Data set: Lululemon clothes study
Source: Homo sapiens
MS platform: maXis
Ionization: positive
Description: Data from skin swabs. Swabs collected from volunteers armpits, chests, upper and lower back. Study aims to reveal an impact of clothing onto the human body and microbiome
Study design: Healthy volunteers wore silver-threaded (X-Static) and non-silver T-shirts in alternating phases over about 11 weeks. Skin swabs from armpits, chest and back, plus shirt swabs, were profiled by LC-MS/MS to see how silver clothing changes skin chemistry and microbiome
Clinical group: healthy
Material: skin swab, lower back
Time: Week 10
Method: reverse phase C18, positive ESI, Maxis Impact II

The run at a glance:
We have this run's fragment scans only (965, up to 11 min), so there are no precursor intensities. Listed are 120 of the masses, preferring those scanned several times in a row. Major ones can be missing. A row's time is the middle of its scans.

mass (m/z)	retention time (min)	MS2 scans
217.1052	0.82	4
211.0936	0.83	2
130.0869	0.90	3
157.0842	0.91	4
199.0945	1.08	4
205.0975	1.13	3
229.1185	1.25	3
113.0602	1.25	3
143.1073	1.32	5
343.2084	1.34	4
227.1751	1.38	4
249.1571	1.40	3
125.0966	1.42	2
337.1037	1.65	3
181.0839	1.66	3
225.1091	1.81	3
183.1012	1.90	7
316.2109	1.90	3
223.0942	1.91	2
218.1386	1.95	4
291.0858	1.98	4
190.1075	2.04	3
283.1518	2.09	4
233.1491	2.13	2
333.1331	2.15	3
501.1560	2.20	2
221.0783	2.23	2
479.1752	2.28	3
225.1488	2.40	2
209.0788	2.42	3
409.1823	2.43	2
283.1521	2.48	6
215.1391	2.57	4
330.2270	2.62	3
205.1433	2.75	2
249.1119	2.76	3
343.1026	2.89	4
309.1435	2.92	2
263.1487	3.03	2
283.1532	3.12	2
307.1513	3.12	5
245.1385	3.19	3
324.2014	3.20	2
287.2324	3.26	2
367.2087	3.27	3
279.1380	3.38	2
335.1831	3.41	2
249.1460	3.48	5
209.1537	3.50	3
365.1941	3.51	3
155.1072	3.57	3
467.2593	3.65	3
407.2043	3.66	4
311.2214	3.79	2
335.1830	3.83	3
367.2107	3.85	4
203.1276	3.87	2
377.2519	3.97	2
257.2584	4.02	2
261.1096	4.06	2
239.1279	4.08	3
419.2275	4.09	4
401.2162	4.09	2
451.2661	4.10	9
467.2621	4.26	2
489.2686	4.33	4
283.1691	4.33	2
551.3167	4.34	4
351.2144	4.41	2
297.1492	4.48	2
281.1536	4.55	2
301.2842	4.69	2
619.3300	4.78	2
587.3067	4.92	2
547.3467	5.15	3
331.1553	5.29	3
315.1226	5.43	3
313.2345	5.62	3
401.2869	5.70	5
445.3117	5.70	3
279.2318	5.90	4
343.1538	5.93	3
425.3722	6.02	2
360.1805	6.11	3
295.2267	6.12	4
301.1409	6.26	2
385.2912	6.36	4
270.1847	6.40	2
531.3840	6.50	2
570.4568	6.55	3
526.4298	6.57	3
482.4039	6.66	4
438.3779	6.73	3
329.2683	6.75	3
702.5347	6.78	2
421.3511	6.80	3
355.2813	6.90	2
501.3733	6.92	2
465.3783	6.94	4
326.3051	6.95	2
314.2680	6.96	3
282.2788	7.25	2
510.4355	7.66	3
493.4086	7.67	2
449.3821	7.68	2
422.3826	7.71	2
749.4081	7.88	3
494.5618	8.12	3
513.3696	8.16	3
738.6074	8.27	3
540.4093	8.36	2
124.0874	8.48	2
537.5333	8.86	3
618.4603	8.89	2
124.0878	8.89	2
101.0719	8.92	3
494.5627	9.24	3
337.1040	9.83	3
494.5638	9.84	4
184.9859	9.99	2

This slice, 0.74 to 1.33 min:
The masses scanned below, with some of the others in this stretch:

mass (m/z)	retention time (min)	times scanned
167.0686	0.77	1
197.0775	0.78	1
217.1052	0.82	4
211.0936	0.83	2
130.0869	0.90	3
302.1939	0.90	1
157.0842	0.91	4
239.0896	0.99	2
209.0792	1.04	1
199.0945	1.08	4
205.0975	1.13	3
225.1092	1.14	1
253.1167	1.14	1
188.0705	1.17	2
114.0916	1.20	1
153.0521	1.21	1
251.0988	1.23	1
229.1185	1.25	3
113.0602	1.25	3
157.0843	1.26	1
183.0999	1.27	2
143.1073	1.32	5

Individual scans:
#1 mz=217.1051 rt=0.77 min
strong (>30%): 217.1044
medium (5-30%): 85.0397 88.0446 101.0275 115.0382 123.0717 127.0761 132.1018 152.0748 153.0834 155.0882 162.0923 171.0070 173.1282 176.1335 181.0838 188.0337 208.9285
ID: Mass differences fit 2 H2O to 181.0838. Ion formula probably C10H17O5+. This scan alone may not settle the call. Some main peaks are unassigned, so the spectrum may be mixed.

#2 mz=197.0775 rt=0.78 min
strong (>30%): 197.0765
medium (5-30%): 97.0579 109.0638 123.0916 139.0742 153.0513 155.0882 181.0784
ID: Ion formula probably C8H14NaO4+. This scan alone may not settle the call.

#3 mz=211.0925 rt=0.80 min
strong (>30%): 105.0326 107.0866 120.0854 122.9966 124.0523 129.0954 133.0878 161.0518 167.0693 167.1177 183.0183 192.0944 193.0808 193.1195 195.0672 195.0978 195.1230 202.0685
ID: Mass differences fit H2O to 193.0808. Fragments with one fitting formula: 107.0866 C8H11+.

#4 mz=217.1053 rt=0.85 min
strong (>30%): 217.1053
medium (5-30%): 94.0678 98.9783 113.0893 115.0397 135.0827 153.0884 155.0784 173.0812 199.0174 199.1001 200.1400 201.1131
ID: Mass differences fit CH2O2 + H2O to 153.0884. Ion formula probably C10H17O5+. This scan alone may not settle the call.

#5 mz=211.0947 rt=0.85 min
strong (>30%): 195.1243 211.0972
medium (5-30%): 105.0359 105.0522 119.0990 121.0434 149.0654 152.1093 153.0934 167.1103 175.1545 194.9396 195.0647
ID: Ion formula probably C11H15O4+. This scan alone may not settle the call. Some main peaks are unassigned, so the spectrum may be mixed.

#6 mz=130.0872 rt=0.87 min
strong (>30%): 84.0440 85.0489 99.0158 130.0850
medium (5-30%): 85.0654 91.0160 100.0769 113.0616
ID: Mass differences fit NH3 to 113.0616, CH2O to 100.0769, CH3NO to 85.0654. Fragment formulas: 113.0616 C6H9O2+, 100.0769 C5H10NO+, 85.0654 C5H9O+, 84.0440 C4H6NO+. Ion formula probably C6H12NO2+. Estimated probability 0.65.

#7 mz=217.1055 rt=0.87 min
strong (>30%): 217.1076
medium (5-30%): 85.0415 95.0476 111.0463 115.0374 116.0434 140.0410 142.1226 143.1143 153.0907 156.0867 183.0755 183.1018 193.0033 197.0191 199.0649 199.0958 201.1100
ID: Mass differences fit H2O to 199.0958, CH2O2 + H2O to 153.0907. Ion formula probably C10H17O5+. This scan alone may not settle the call. Some main peaks are unassigned, so the spectrum may be mixed.

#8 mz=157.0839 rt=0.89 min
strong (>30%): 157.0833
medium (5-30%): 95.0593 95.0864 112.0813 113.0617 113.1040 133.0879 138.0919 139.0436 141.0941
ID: Ion formula probably C6H14NaO3+. This scan alone may not settle the call.

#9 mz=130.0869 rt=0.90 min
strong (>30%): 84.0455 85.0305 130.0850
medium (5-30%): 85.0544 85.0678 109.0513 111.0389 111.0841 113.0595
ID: Mass differences fit NH3 to 113.0595, C2H6O to 84.0455. C6H12NO2+; most likely C6H11NO2 as [M+H]+. No structure assigned.

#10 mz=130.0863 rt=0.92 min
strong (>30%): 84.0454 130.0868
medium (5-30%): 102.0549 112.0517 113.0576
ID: Mass differences fit C2H4 to 102.0549, C2H6O to 84.0454. Peaks explained: 102.0549 C4H8NO2+, 84.0454 C4H6NO+. C6H12NO2+; most likely C6H11NO2 as [M+H]+. No structure assigned. Estimated probability 0.90.
Chance of each structure for C6H11NO2 [M+H]+:
ethyl (Z)-3-aminobut-2-enoate, CCOC(=O)C=C(C)N (0.04)
ethyl 2-aminocyclopropane-1-carboxylate, CCOC(=O)C1CC1N (0.03)
4-ethoxypyrrolidin-2-one, CCOC1CNC(=O)C1 (0.03)
something else (0.90)

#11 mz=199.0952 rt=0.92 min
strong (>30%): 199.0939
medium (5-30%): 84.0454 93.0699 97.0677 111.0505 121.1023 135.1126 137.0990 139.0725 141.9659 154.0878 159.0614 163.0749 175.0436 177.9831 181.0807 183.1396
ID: Mass differences fit 2 H2O to 163.0749. Ion formula probably C8H16NaO4+. Another ion of the same compound would help confirm this.

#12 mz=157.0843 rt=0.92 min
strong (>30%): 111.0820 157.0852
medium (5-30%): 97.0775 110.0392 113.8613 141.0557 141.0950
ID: Ion formula probably C6H14NaO3+. This scan alone may not settle the call.

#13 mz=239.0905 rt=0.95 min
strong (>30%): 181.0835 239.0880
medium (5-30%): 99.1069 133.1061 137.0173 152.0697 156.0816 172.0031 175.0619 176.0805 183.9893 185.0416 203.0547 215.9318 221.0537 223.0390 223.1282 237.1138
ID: Ion formula probably C10H16NaO5+. Another ion of the same compound would help confirm this.

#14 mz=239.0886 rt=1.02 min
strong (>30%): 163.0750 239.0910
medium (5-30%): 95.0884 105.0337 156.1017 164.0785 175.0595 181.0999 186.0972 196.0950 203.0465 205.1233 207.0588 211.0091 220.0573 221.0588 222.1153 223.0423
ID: Ion formula probably C10H16NaO5+. Another ion of the same compound would help confirm this.

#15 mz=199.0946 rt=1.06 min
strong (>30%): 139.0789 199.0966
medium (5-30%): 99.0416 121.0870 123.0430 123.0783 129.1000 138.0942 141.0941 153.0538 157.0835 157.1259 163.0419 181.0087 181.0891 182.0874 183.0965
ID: Mass differences fit C2H2O to 157.0835, C2H6O to 153.0538. Ion formula probably C10H15O4+. This scan alone may not settle the call. Some main peaks are unassigned, so the spectrum may be mixed.

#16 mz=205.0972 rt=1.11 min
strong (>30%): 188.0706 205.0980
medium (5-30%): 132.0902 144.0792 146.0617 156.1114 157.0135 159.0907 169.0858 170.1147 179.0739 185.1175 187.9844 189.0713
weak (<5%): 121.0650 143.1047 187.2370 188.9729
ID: Mass differences fit NH3 to 188.0706, CH2O2 to 159.0907. Assigned ions: 188.0706 C11H10NO2+, 159.0907 C10H11N2+, 146.0617 C9H8NO+. C11H13N2O2+; most likely C11H12N2O2 as [M+H]+. No structure assigned. Estimated probability 0.90.
Chance of each structure for C11H12N2O2 [M+H]+:
Tryptophan, NC(Cc1c[nH]c2ccccc12)C(=O)O (0.24)
something else (0.76)

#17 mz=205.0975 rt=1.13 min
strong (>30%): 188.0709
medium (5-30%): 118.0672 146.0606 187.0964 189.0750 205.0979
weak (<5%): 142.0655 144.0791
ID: Mass differences fit NH3 to 188.0709. [M+H]+ of C11H12N2O2, probably Tryptophan, NC(Cc1c[nH]c2ccccc12)C(=O)O. This scan alone may not settle the call. Estimated probability 0.79.
Chance of each structure for C11H12N2O2 [M+H]+:
Tryptophan, NC(Cc1c[nH]c2ccccc12)C(=O)O (0.79)
something else (0.21)

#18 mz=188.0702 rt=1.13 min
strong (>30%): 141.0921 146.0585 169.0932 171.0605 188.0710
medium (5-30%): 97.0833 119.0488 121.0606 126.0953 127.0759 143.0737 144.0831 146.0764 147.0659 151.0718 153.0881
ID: Appears at about the same time as scan 17, and the two masses fit one molecule, C11H12N2O2, as [M+H]+ there and [M+H-NH3]+ here. The ion is then C11H10NO2+.

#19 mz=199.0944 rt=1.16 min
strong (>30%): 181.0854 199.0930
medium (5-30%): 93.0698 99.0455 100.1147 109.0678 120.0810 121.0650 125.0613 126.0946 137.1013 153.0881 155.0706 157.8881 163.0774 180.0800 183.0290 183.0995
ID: Mass differences fit H2O to 181.0854, CH2O2 to 153.0881.

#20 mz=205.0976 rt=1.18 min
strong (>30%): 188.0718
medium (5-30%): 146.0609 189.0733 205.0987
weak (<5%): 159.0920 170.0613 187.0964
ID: Mass differences fit NH3 to 188.0718. [M+H]+ of C11H12N2O2, probably Tryptophan, NC(Cc1c[nH]c2ccccc12)C(=O)O. Estimated probability 0.75.
Chance of each structure for C11H12N2O2 [M+H]+:
Tryptophan, NC(Cc1c[nH]c2ccccc12)C(=O)O (0.75)
something else (0.25)

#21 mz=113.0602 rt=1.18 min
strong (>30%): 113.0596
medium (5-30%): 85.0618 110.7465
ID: Composition C6H9O2+; not identified further. This scan alone may not settle the call.

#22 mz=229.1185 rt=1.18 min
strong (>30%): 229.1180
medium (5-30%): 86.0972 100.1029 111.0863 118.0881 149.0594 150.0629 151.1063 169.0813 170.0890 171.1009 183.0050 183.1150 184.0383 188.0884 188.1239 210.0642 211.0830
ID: Mass differences fit CH2O2 to 183.1150. Ion formula probably C10H17N2O4+. This scan alone may not settle the call.

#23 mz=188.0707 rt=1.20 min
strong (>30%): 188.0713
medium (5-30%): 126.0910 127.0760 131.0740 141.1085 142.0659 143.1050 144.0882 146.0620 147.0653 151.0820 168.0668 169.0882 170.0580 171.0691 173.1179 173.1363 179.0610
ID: Appears at about the same time as scan 17, and together they fit one molecule, C11H12N2O2, as [M+H]+ there and [M+H-NH3]+ here. That would make the ion C11H10NO2+.

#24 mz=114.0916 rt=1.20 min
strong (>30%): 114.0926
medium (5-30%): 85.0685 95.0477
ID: Composition C6H12NO+; not identified further. This scan alone may not settle the call.

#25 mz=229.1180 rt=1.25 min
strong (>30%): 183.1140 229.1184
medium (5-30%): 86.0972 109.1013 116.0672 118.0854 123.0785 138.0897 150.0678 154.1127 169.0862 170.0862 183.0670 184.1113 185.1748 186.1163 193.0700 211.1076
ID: Mass differences fit H2O to 211.1076, CH2O2 to 183.1140. Fragments: 211.1076 C10H15N2O3+, 183.1140 C9H15N2O2+, 118.0854 C5H12NO2+. Ion formula probably C10H17N2O4+. Estimated probability 0.55.
Chance of each structure for C10H16N2O4 [M+H]+:
Pyroglutamylvaline, CC(C)C(NC(=O)C1CCC(=O)N1)C(=O)O (0.17)
something else (0.83)

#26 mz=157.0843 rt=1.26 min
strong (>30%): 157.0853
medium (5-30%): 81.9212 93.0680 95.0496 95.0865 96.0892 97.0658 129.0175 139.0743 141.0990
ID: Mass differences fit H2O to 139.0743, CH2O2 + H2O to 93.0680. Ion formula probably C8H13O3+. This scan alone may not settle the call. Estimated probability 0.51.
Chance of each structure for C8H12O3 [M+H]+:
2,2-dimethyl-3-oxocyclopentane-1-carboxylic acid, CC1(C)C(=O)CCC1C(=O)O (0.07)
2-oxo-5-propyloxolane-3-carbaldehyde, CCCC1CC(C=O)C(=O)O1 (0.03)
something else (0.90)

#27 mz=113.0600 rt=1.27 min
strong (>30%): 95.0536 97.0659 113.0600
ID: Ion formula probably C6H9O2+. This scan alone may not settle the call.

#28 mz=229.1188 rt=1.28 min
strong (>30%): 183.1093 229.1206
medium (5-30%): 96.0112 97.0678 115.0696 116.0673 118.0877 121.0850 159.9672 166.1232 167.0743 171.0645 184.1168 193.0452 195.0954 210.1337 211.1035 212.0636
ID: Composition C10H17N2O4+; not identified further. This scan alone may not settle the call.

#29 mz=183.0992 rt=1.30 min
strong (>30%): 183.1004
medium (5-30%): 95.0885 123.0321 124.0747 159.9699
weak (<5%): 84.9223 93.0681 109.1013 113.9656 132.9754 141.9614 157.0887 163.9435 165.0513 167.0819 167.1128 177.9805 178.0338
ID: Ion formula probably C10H15O3+. This scan alone may not settle the call.

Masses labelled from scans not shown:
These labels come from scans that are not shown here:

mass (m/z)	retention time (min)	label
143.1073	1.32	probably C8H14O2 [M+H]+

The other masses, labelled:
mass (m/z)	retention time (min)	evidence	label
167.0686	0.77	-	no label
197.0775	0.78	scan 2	tentatively C8H14NaO4+
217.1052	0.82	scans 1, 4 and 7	tentatively C10H17O5+ (the spectrum may be mixed)
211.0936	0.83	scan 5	tentatively C11H15O4+ (the spectrum may be mixed)
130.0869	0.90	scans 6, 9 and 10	probably C6H11NO2 [M+H]+
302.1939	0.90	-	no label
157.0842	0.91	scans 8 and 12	tentatively C6H14NaO3+
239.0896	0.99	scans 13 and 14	tentatively C10H16NaO5+
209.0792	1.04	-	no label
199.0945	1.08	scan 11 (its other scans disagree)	tentatively C8H16NaO4+
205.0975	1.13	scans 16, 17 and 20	likely Tryptophan, C11H12N2O2 [M+H]+
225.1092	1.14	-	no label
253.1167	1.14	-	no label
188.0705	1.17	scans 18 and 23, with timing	probably [M+H-NH3]+ of the molecule that gives 205.0975 (likely Tryptophan)
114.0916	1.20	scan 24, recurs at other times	probably C6H12NO+ (perhaps background, or a peak's tail)
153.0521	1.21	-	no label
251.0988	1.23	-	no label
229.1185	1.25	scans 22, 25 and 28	tentatively C10H17N2O4+
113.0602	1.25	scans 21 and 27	probably C6H9O2+
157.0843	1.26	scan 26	tentatively C8H13O3+
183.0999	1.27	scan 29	tentatively C10H15O3+

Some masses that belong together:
- At 1.13 min, 2 masses probably come from one molecule, likely Tryptophan (C11H12N2O2): 205.0975 [M+H]+ and 188.0705 [M+H-NH3]+.